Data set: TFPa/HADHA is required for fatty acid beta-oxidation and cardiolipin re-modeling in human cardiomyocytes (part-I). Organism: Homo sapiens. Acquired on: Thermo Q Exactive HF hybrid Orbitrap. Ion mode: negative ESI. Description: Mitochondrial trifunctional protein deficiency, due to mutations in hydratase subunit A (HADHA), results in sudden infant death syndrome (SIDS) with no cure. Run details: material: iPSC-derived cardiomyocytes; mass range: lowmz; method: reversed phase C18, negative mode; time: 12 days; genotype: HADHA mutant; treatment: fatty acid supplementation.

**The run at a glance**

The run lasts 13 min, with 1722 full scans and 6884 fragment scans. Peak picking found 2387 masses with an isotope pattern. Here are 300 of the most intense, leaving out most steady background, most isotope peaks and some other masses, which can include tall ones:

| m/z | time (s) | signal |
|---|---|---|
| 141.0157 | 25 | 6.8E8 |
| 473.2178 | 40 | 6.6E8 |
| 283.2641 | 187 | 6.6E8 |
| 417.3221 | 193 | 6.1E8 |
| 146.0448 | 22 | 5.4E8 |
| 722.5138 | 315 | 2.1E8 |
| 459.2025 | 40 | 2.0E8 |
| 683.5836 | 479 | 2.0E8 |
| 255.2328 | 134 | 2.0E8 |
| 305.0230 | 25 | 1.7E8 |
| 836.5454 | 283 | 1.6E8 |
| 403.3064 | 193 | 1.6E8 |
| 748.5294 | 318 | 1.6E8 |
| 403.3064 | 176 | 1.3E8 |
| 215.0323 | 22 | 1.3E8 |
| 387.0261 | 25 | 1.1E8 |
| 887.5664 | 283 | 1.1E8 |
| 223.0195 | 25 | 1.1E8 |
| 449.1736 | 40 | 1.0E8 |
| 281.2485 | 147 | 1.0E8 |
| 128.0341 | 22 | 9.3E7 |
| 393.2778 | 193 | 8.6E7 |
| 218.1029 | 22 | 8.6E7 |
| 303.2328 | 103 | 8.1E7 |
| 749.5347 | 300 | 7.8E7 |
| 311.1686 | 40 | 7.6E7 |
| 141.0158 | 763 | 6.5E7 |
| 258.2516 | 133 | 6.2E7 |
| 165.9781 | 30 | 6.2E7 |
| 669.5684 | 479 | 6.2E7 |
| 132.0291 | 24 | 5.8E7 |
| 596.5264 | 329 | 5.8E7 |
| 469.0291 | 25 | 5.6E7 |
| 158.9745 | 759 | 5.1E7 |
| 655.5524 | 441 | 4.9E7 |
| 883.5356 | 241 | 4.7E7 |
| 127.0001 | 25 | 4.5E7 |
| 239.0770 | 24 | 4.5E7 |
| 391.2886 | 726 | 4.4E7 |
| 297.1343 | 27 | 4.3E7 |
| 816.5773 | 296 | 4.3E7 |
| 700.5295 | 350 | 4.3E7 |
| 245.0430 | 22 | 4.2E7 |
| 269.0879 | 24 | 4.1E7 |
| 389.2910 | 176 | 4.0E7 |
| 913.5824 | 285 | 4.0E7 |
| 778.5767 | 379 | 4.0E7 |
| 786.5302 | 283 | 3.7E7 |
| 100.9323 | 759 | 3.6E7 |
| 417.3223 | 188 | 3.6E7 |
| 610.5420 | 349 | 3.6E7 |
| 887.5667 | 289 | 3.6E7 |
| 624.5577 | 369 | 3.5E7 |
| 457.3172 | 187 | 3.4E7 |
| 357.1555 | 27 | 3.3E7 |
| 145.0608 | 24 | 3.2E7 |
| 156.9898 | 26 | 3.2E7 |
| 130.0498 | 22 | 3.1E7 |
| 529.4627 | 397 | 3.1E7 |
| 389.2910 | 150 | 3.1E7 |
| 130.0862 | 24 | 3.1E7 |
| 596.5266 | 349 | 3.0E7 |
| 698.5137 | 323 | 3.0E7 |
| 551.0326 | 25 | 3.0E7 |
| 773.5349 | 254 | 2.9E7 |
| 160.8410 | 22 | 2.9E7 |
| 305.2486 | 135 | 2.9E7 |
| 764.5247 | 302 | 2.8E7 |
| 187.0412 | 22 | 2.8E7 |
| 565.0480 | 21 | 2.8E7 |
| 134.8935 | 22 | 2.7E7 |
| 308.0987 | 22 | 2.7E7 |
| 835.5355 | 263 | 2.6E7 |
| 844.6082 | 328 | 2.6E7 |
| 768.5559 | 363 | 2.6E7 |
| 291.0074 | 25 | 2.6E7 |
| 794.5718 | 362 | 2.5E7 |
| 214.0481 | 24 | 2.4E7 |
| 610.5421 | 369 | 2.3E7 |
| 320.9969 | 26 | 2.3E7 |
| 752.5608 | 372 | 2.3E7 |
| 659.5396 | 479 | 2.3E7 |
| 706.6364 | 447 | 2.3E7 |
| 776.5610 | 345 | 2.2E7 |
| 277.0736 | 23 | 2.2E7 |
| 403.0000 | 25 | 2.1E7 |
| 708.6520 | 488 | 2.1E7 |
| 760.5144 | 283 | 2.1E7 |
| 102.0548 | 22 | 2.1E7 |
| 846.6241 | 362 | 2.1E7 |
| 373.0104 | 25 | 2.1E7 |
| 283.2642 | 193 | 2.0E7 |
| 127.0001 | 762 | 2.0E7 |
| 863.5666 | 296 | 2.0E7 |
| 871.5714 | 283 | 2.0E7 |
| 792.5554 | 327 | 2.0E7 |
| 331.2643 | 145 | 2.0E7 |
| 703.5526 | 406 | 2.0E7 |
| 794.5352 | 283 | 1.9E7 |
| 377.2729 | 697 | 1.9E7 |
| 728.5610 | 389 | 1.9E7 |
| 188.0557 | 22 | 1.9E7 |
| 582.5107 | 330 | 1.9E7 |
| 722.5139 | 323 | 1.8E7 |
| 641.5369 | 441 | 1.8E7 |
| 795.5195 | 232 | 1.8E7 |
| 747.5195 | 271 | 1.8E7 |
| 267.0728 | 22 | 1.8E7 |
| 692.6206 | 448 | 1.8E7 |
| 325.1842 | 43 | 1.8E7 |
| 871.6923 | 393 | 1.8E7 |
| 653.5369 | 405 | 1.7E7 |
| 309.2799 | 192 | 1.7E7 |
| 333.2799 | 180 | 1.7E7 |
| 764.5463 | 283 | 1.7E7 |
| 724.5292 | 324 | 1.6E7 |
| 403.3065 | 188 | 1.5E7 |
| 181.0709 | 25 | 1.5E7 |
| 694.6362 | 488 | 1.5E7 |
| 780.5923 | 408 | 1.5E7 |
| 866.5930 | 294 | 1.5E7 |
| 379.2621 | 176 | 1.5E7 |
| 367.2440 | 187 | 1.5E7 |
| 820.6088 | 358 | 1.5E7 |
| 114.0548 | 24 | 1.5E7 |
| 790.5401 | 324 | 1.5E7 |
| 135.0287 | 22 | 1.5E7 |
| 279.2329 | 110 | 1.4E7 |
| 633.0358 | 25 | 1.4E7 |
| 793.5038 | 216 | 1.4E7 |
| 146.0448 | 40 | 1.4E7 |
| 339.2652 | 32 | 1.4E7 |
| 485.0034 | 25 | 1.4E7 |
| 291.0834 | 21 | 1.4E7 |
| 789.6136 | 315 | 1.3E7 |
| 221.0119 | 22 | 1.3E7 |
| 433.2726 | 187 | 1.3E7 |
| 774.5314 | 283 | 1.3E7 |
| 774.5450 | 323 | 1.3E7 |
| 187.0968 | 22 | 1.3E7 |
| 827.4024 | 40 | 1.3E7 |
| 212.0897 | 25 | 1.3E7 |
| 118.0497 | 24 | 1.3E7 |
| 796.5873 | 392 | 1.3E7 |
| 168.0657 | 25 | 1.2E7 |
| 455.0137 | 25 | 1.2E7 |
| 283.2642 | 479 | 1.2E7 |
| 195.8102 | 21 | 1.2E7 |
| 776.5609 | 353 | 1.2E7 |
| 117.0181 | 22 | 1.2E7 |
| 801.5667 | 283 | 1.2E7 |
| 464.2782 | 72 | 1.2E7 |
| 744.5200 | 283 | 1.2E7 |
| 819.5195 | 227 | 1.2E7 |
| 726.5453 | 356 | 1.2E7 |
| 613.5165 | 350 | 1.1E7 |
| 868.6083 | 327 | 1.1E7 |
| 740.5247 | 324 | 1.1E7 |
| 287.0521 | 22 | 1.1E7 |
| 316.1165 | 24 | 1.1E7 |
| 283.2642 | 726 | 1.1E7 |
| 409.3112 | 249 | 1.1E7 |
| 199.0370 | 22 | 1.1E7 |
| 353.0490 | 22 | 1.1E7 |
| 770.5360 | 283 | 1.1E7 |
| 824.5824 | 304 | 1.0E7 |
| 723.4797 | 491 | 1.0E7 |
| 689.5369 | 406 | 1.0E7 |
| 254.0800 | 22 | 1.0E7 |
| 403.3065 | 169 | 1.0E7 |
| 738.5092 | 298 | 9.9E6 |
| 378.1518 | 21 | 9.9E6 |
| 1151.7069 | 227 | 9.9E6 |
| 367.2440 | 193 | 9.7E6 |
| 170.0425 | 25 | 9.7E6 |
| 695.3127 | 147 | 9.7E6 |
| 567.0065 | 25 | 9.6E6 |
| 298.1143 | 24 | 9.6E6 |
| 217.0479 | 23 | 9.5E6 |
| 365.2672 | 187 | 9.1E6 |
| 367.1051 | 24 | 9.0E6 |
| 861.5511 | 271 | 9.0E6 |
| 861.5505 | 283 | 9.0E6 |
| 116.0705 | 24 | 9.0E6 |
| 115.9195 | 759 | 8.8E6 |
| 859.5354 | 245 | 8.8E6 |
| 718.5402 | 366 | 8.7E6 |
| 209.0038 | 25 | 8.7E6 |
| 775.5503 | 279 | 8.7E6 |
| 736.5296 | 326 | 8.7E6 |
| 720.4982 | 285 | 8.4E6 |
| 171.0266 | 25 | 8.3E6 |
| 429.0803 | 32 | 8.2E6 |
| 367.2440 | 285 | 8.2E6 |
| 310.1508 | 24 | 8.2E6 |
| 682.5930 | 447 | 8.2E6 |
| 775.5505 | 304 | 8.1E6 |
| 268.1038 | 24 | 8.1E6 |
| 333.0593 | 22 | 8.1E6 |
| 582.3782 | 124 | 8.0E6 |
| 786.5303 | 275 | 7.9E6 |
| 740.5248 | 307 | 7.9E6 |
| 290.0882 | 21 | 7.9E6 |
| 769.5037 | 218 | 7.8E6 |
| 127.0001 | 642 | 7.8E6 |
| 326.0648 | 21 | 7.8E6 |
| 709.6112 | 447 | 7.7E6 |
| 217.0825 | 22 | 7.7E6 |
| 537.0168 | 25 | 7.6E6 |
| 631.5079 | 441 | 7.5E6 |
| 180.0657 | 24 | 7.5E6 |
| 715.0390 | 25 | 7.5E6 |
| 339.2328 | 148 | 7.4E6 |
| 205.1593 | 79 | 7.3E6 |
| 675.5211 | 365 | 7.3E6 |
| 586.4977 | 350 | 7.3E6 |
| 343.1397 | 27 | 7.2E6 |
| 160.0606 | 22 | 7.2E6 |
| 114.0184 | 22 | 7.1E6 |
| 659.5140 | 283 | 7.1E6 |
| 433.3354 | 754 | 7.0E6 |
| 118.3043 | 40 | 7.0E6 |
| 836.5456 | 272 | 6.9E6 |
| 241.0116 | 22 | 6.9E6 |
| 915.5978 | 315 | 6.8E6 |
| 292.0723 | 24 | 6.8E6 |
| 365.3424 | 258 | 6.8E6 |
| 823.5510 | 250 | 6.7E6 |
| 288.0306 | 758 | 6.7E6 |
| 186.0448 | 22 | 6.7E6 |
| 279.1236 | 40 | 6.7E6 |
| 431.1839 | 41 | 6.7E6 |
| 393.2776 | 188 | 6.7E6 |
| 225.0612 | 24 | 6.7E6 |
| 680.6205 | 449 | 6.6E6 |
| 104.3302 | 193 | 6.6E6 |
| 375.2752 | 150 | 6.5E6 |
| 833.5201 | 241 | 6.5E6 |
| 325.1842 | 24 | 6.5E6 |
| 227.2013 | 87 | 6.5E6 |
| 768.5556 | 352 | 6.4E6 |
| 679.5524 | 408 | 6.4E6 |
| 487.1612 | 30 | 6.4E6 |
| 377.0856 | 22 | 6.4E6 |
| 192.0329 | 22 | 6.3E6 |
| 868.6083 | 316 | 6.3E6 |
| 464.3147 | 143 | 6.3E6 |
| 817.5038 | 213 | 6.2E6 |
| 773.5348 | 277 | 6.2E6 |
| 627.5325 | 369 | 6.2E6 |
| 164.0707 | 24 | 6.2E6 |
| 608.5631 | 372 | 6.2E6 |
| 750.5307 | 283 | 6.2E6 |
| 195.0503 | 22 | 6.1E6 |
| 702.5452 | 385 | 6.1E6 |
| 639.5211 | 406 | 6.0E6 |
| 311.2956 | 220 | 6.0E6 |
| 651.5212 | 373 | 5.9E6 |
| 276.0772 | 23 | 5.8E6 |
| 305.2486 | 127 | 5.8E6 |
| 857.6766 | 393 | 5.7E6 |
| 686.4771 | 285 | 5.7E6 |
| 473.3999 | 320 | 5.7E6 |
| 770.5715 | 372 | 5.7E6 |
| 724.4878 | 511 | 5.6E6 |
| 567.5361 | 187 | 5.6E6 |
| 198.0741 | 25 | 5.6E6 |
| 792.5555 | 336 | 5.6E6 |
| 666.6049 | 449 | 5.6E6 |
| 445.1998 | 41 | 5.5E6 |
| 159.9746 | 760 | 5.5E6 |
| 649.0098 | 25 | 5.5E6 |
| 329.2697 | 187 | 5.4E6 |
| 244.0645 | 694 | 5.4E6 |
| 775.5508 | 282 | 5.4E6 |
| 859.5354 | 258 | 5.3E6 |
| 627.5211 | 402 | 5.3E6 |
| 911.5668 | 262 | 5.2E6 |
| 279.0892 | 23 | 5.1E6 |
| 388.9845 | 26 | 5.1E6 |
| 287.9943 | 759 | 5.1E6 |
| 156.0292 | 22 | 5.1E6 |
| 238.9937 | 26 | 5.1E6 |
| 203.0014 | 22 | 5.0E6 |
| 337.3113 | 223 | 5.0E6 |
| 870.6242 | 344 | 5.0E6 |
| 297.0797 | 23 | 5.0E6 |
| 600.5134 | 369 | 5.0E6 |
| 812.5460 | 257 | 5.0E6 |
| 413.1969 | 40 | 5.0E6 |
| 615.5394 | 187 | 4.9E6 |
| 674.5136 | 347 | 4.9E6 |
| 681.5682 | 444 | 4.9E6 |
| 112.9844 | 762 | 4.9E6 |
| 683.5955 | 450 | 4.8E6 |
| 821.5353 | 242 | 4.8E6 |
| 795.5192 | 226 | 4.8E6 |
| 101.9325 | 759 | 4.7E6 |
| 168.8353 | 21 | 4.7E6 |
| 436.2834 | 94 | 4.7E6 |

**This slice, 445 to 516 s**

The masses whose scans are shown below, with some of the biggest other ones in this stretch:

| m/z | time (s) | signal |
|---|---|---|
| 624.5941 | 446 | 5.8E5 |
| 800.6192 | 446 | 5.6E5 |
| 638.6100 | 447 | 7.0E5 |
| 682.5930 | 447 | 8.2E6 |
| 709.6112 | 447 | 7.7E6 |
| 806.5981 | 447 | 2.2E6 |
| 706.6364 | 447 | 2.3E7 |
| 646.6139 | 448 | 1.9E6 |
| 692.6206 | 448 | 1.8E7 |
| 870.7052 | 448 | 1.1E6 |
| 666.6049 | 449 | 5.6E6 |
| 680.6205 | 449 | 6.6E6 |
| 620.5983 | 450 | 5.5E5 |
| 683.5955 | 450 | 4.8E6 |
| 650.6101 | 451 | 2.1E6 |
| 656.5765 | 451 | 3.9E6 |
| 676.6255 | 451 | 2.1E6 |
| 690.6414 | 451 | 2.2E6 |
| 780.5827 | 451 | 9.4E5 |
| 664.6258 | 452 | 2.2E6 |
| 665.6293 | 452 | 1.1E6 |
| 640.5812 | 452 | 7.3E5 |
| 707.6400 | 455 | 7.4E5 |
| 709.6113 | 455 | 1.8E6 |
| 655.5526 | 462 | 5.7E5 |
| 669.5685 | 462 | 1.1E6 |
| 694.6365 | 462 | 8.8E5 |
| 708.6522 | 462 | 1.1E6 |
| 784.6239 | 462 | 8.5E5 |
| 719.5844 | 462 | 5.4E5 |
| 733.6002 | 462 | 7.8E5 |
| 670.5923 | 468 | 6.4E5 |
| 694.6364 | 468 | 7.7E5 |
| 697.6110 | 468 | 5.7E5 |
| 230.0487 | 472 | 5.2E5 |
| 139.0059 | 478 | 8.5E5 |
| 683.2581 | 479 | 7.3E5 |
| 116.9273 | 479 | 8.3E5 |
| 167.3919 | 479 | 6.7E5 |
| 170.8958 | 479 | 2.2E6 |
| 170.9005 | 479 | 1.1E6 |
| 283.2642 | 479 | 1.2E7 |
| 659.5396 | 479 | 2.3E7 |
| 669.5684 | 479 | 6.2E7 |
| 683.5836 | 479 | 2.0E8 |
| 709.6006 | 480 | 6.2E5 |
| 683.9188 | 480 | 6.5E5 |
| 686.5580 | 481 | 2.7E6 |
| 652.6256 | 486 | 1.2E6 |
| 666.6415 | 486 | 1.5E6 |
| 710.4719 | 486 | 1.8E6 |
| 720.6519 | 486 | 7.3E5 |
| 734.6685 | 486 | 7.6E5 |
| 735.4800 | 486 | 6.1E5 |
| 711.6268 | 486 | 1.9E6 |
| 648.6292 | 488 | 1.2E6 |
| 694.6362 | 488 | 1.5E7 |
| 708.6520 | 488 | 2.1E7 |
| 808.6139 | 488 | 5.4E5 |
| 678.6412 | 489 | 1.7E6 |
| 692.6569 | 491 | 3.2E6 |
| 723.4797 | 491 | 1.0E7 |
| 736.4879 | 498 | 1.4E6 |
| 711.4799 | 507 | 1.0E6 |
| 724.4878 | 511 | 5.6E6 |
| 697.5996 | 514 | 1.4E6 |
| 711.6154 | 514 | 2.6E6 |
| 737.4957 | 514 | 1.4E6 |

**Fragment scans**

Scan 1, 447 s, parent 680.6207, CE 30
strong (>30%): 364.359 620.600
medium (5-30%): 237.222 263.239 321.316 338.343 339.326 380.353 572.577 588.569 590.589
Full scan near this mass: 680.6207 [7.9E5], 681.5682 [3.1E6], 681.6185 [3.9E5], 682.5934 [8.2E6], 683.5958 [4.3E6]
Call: Likely formula C40H79NO3 ([M+CH3COO]-, ion C42H82NO5-). Likely class: Sphingolipids.

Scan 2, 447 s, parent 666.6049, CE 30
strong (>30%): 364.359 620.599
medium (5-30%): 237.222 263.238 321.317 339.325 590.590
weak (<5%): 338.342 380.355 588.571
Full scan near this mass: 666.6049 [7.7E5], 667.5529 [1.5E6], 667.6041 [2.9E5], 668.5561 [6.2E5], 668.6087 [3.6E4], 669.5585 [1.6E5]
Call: Comes out with scan 1, and together they fit one molecule, C40H79NO3, as [M+CH3COO]- there and [M+HCOO]- here. That would make the ion C41H80NO5-.

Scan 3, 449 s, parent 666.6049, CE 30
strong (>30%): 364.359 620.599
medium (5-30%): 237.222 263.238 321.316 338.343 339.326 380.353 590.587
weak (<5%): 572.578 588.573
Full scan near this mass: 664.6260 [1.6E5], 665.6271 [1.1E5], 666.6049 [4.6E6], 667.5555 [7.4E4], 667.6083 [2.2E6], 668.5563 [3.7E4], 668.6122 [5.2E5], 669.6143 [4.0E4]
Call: Comes out with scan 1, and the two masses fit one molecule, C40H79NO3, as [M+CH3COO]- there and [M+HCOO]- here. The ion is then C41H80NO5-.

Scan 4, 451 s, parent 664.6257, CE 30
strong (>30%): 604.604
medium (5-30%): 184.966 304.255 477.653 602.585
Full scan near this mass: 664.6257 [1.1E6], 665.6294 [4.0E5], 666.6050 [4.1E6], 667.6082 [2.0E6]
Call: Composition C42H82NO4-; not identified further.

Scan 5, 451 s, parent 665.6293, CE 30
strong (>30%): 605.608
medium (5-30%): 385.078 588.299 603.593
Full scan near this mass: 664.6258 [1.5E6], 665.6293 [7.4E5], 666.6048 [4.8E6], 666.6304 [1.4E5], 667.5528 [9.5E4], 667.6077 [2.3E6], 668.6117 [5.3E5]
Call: Composition C42H82NO4-; not identified further. What was isolated is the M+1 isotope of that ion.

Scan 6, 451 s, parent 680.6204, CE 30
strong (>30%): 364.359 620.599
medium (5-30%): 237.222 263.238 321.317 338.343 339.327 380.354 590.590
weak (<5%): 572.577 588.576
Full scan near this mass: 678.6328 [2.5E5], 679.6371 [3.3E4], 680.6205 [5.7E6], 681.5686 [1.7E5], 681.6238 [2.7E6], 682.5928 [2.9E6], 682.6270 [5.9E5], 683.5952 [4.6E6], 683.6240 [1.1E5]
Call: Likely formula C40H79NO3 ([M+CH3COO]-, ion C42H82NO5-).

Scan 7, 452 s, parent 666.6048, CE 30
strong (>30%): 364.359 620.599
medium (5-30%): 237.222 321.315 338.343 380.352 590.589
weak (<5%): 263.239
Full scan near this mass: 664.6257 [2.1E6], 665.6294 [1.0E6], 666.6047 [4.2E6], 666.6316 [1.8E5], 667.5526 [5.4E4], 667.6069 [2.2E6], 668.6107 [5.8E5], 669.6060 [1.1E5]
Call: Appears at about the same time as scan 1, and together they fit one molecule, C40H79NO3, as [M+CH3COO]- there and [M+HCOO]- here. The ion is then C41H80NO5-.

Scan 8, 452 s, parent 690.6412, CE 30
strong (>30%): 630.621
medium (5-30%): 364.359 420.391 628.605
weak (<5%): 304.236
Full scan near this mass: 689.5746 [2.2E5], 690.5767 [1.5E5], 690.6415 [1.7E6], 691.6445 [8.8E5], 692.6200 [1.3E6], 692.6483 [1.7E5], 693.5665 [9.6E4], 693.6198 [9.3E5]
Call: Best ion formula, uncertain: C44H84NO4-.

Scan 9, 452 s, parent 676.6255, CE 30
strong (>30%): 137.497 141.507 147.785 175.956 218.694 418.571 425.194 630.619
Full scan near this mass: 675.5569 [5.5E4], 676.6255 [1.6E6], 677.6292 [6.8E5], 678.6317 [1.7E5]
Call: Best ion formula, uncertain: C43H82NO4-. Much of the strong signal is not assigned to this ion.

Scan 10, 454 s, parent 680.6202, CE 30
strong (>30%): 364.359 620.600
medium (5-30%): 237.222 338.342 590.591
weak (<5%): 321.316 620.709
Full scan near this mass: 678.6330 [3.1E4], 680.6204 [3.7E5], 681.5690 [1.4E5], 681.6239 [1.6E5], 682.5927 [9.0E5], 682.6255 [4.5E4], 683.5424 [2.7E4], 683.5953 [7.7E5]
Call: Likely formula C40H79NO3 ([M+CH3COO]-, ion C42H82NO5-). Likely class: Sphingolipids.

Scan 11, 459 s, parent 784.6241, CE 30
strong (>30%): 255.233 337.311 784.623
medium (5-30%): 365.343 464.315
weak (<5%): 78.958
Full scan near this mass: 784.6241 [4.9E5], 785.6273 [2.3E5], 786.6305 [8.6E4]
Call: Likely formula C45H88NO7P ([M-H]-, ion C45H87NO7P-). Likely class: Glycerophospholipids.

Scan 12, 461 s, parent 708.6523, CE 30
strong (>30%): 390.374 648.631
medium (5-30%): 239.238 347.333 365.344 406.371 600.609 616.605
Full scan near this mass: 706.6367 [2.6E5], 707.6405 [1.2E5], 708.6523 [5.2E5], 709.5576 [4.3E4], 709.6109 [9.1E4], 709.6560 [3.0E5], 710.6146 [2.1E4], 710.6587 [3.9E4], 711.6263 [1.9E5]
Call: Tentatively the lipid Cer 42:1;O2 (C42H83NO3, [M+CH3COO]-).

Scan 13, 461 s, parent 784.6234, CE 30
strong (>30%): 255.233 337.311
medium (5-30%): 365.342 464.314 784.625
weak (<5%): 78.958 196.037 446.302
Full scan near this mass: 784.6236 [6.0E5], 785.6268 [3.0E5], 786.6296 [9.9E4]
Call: Likely formula C45H88NO7P ([M-H]-, ion C45H87NO7P-). Likely class: Glycerophospholipids.

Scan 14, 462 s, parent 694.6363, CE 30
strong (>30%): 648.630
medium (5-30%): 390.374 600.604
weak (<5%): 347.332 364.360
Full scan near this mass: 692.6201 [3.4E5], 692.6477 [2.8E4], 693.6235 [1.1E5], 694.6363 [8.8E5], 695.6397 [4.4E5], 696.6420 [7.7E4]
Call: Appears at about the same time as scan 12, and the two masses fit one molecule, C42H83NO3, as [M+CH3COO]- there and [M+HCOO]- here. So this ion is probably C43H84NO5-.

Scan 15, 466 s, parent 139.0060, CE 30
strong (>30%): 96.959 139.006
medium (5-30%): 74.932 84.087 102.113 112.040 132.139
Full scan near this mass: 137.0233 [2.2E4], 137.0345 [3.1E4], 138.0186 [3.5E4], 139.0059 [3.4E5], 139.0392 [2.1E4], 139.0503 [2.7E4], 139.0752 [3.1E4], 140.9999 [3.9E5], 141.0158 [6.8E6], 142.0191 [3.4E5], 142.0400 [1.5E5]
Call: Mass differences fit C3H6 to 96.959.

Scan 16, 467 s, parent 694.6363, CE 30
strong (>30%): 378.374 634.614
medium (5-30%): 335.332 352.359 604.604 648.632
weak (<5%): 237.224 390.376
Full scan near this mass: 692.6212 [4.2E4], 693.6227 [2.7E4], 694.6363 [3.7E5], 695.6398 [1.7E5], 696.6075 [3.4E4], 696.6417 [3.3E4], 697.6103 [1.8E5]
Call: Composition C43H84NO5-; not identified further. Likely class: Sphingolipids.

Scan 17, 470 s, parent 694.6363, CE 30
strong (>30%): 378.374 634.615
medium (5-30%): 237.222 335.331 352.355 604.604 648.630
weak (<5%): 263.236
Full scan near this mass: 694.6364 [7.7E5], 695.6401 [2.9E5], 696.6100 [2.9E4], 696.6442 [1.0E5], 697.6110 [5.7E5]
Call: Composition C43H84NO5-; not identified further.

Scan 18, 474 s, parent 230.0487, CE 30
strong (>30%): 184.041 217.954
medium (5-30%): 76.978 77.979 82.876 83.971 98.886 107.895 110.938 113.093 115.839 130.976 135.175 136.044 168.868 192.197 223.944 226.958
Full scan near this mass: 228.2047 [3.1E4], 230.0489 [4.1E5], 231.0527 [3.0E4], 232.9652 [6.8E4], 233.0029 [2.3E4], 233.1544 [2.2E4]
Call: Reads as inorganic or metal-containing ion.

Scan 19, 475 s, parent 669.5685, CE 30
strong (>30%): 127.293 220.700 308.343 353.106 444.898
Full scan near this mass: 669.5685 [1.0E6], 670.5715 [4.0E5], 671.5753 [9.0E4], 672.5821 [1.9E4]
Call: Best ion formula, uncertain: C40H77O7-. Much of the strong signal is not assigned to this ion.

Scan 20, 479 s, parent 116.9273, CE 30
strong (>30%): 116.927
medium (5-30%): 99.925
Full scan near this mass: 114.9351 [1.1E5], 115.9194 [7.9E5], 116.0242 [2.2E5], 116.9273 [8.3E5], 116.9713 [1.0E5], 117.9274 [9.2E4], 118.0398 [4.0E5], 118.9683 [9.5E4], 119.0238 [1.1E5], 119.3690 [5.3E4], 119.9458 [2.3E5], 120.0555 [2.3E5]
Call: Reads as inorganic or metal-containing ion.

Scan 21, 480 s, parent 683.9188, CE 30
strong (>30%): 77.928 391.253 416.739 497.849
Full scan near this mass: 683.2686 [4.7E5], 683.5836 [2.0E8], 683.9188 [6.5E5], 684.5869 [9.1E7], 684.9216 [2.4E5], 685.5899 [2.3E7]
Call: Reads as inorganic or metal-containing ion. The spectrum may be mixed.

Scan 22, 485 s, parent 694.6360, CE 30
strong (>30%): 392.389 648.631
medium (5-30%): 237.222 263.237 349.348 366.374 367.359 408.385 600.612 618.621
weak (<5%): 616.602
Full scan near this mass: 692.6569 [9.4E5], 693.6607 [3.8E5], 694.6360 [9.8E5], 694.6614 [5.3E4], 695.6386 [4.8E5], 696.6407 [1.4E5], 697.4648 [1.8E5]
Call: Composition C43H84NO5-; not identified further. Likely class: Sphingolipids.

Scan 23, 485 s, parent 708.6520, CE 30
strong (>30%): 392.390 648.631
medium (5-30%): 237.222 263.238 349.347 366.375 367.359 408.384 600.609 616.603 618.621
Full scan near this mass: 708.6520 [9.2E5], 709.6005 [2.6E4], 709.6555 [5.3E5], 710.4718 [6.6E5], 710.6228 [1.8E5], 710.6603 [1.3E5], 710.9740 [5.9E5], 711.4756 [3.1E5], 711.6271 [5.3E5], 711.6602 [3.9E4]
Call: Comes out with scan 22, and together they fit one molecule, C42H83NO3, as [M+HCOO]- there and [M+CH3COO]- here. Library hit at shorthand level: Cer 42:1;O2 | C42H83NO3 | [M+CH3COO]-.

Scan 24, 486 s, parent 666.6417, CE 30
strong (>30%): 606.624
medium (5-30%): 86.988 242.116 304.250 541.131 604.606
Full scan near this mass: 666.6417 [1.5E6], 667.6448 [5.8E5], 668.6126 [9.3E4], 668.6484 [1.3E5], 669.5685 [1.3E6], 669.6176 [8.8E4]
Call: Best ion formula, uncertain: C42H84NO4-.

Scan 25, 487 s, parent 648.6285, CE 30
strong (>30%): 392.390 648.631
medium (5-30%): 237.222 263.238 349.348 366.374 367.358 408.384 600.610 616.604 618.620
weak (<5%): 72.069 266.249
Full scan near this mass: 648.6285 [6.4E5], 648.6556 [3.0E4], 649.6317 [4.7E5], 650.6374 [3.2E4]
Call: Elutes with scan 23, and together they fit one molecule, C42H83NO3, as [M+CH3COO]- there and [M-H]- here. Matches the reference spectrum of Cer 42:1;O2: C42H83NO3, ion [M-H]-. Compound class: ceramide.

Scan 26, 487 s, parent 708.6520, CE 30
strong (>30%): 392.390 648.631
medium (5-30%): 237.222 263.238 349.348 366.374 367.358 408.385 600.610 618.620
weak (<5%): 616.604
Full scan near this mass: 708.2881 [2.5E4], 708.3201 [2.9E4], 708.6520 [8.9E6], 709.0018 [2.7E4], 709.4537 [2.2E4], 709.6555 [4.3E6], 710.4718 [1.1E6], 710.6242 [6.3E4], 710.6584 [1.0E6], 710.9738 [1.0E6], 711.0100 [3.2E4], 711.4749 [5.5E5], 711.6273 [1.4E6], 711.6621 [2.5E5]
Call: Elutes with scan 22, and together they fit one molecule, C42H83NO3, as [M+HCOO]- there and [M+CH3COO]- here. Cer 42:1;O2, C42H83NO3, [M+CH3COO]- (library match). Only the total of carbons and double bonds is known.

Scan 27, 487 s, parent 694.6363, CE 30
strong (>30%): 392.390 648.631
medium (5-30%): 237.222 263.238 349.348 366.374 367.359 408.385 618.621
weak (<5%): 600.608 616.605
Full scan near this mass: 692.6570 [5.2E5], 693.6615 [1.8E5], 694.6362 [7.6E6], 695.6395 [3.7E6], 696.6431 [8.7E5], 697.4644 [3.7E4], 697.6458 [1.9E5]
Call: Comes out with scan 23, and the two masses fit one molecule, C42H83NO3, as [M+CH3COO]- there and [M+HCOO]- here. That would make the ion C43H84NO5-.

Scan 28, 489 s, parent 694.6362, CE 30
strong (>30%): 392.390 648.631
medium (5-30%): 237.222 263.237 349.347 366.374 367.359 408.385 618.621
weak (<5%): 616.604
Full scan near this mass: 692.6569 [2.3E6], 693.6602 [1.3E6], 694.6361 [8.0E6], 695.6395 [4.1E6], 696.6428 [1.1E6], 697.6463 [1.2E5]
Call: Elutes with scan 23, and the two masses fit one molecule, C42H83NO3, as [M+CH3COO]- there and [M+HCOO]- here. That would make the ion C43H84NO5-.

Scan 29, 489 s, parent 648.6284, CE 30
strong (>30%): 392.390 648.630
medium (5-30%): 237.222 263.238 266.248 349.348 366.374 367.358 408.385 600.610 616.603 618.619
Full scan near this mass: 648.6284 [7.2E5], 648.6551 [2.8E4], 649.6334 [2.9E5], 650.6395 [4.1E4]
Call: Comes out with scan 23, and together they fit one molecule, C42H83NO3, as [M+CH3COO]- there and [M-H]- here. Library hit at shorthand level: Cer 42:1;O2 | C42H83NO3 | [M-H]-.

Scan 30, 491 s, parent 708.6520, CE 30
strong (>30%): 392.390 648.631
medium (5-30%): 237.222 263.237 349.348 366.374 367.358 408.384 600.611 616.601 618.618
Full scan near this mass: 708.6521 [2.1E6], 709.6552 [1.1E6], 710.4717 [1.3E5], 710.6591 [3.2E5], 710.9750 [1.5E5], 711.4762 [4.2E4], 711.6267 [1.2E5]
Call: Appears at about the same time as scan 22, and the two masses fit one molecule, C42H83NO3, as [M+HCOO]- there and [M+CH3COO]- here. Cer 42:1;O2, C42H83NO3, [M+CH3COO]- (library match).

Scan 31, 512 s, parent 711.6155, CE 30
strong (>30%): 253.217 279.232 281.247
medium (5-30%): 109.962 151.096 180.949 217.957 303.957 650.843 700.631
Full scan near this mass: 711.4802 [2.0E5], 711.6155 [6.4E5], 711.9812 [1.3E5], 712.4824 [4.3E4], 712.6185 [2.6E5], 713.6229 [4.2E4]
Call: Best ion formula, uncertain: C43H83O7-.

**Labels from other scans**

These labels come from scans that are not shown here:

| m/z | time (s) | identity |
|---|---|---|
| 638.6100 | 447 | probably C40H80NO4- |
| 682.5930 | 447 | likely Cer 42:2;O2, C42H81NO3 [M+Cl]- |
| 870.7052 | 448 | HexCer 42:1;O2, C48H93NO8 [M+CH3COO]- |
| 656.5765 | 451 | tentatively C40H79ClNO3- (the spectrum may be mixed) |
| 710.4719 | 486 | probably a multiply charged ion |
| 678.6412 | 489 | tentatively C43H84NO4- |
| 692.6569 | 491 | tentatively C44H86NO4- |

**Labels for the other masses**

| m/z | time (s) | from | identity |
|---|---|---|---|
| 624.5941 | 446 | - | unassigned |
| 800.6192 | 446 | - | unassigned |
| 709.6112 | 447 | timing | probably [M+NO3]- of the molecule that gives 682.5930 (likely Cer 42:2;O2) |
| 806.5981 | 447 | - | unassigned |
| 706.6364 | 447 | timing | probably [M+CH3COO]- of the molecule that gives 682.5930 (likely Cer 42:2;O2) |
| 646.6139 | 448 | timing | probably [M-H]- of the molecule that gives 682.5930 (likely Cer 42:2;O2) |
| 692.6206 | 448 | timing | probably [M+HCOO]- of the molecule that gives 682.5930 (likely Cer 42:2;O2) |
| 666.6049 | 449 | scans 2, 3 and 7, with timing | probably [M+HCOO]- of the molecule that gives 680.6205 (C40H79NO3) |
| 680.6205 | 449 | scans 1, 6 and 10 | probably C40H79NO3 [M+CH3COO]- |
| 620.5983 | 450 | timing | probably [M-H]- of the molecule that gives 680.6205 (C40H79NO3) |
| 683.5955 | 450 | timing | probably [M+NO3]- of the molecule that gives 680.6205 (C40H79NO3) |
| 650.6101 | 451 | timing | probably [M+HCOO]- of the molecule that gives 664.6258 (C40H79NO2) |
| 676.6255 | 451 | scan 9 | tentatively C43H82NO4- (the spectrum may be mixed) |
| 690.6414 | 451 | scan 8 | tentatively C44H84NO4- |
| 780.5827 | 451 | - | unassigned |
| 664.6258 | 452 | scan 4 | C42H82NO4-, which with 650.6101 and 640.5812 fits [M+CH3COO]- of C40H79NO2 |
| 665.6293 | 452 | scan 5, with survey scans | probably an isotope peak of 664.6258 |
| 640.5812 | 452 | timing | probably [M+Cl]- of the molecule that gives 664.6258 (C40H79NO2) |
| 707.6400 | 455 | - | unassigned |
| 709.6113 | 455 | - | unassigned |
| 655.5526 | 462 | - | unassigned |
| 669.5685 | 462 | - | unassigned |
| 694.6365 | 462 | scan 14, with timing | probably [M+HCOO]- of the molecule that gives 708.6522 (tentatively Cer 42:1;O2) |
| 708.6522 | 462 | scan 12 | tentatively Cer 42:1;O2, C42H83NO3 [M+CH3COO]- |
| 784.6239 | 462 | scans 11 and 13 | probably C45H88NO7P [M-H]- |
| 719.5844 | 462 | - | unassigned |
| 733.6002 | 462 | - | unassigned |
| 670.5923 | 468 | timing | probably [M+Cl]- of the molecule that gives 694.6364 (C41H81NO3) |
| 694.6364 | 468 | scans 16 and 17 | C43H84NO5-, which with 670.5923 and 697.6110 fits [M+CH3COO]- of C41H81NO3 |
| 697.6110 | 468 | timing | probably [M+NO3]- of the molecule that gives 694.6364 (C41H81NO3) |
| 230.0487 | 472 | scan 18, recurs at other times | probably an inorganic or metal-containing ion (perhaps background, or a peak's tail) |
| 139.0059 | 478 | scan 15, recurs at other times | unassigned (perhaps background, or a peak's tail) |
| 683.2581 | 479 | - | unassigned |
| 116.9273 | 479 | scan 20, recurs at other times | probably an inorganic or metal-containing ion (perhaps background, or a peak's tail) |
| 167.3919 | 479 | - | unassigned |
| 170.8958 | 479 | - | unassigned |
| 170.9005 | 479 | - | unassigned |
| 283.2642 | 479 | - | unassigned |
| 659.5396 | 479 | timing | probably [M+Cl]- of the molecule that gives 669.5684 (tentatively C39H76O5) |
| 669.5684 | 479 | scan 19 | tentatively C40H77O7- (the spectrum may be mixed), which with 683.5836, 659.5396 and 686.5580 fits [M+HCOO]- of C39H76O5 |
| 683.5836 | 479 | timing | probably [M+CH3COO]- of the molecule that gives 669.5684 (tentatively C39H76O5) |
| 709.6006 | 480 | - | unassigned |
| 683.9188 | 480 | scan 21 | probably an inorganic or metal-containing ion |
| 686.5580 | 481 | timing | probably [M+NO3]- of the molecule that gives 669.5684 (tentatively C39H76O5) |
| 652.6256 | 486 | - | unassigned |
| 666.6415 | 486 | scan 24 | tentatively C42H84NO4- |
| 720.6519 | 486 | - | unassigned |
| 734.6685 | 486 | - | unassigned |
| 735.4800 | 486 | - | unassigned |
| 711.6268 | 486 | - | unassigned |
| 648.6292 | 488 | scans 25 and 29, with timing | probably [M-H]- of the molecule that gives 708.6520 (putatively Cer 42:1;O2) |
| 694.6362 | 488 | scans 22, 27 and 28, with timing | probably [M+HCOO]- of the molecule that gives 708.6520 (putatively Cer 42:1;O2) |
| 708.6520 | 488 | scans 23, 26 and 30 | putatively Cer 42:1;O2, C42H83NO3 [M+CH3COO]- |
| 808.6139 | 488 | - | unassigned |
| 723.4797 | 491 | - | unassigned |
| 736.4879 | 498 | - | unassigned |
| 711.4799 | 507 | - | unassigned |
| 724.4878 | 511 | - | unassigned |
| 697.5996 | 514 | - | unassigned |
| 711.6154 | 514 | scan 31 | tentatively C43H83O7- |
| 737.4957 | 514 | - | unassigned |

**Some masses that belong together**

- At 447 s, 5 masses probably come from one molecule, likely Cer 42:2;O2 (C42H81NO3): 682.5930 [M+Cl]-, 646.6139 [M-H]-, 692.6206 [M+HCOO]-, 706.6364 [M+CH3COO]- and 709.6112 [M+NO3]-.
- At 449 s, 4 masses probably come from one molecule, C40H79NO3: 680.6205 [M+CH3COO]-, 620.5983 [M-H]-, 666.6049 [M+HCOO]- and 683.5955 [M+NO3]-.
- At 452 s, 3 masses probably come from one molecule, C40H79NO2: 664.6258 [M+CH3COO]-, 650.6101 [M+HCOO]- and 640.5812 [M+Cl]-.
- At 462 s, 2 masses probably come from one molecule, tentatively Cer 42:1;O2 (C42H83NO3): 708.6522 [M+CH3COO]- and 694.6365 [M+HCOO]-.
- At 468 s, 3 masses probably come from one molecule, C41H81NO3: 694.6364 [M+CH3COO]-, 670.5923 [M+Cl]- and 697.6110 [M+NO3]-.
- At 479 s, 4 masses probably come from one molecule, C39H76O5: 669.5684 [M+HCOO]-, 683.5836 [M+CH3COO]-, 659.5396 [M+Cl]- and 686.5580 [M+NO3]-.
- At 488 s, 3 masses probably come from one molecule, putatively Cer 42:1;O2 (C42H83NO3): 708.6520 [M+CH3COO]-, 648.6292 [M-H]- and 694.6362 [M+HCOO]-.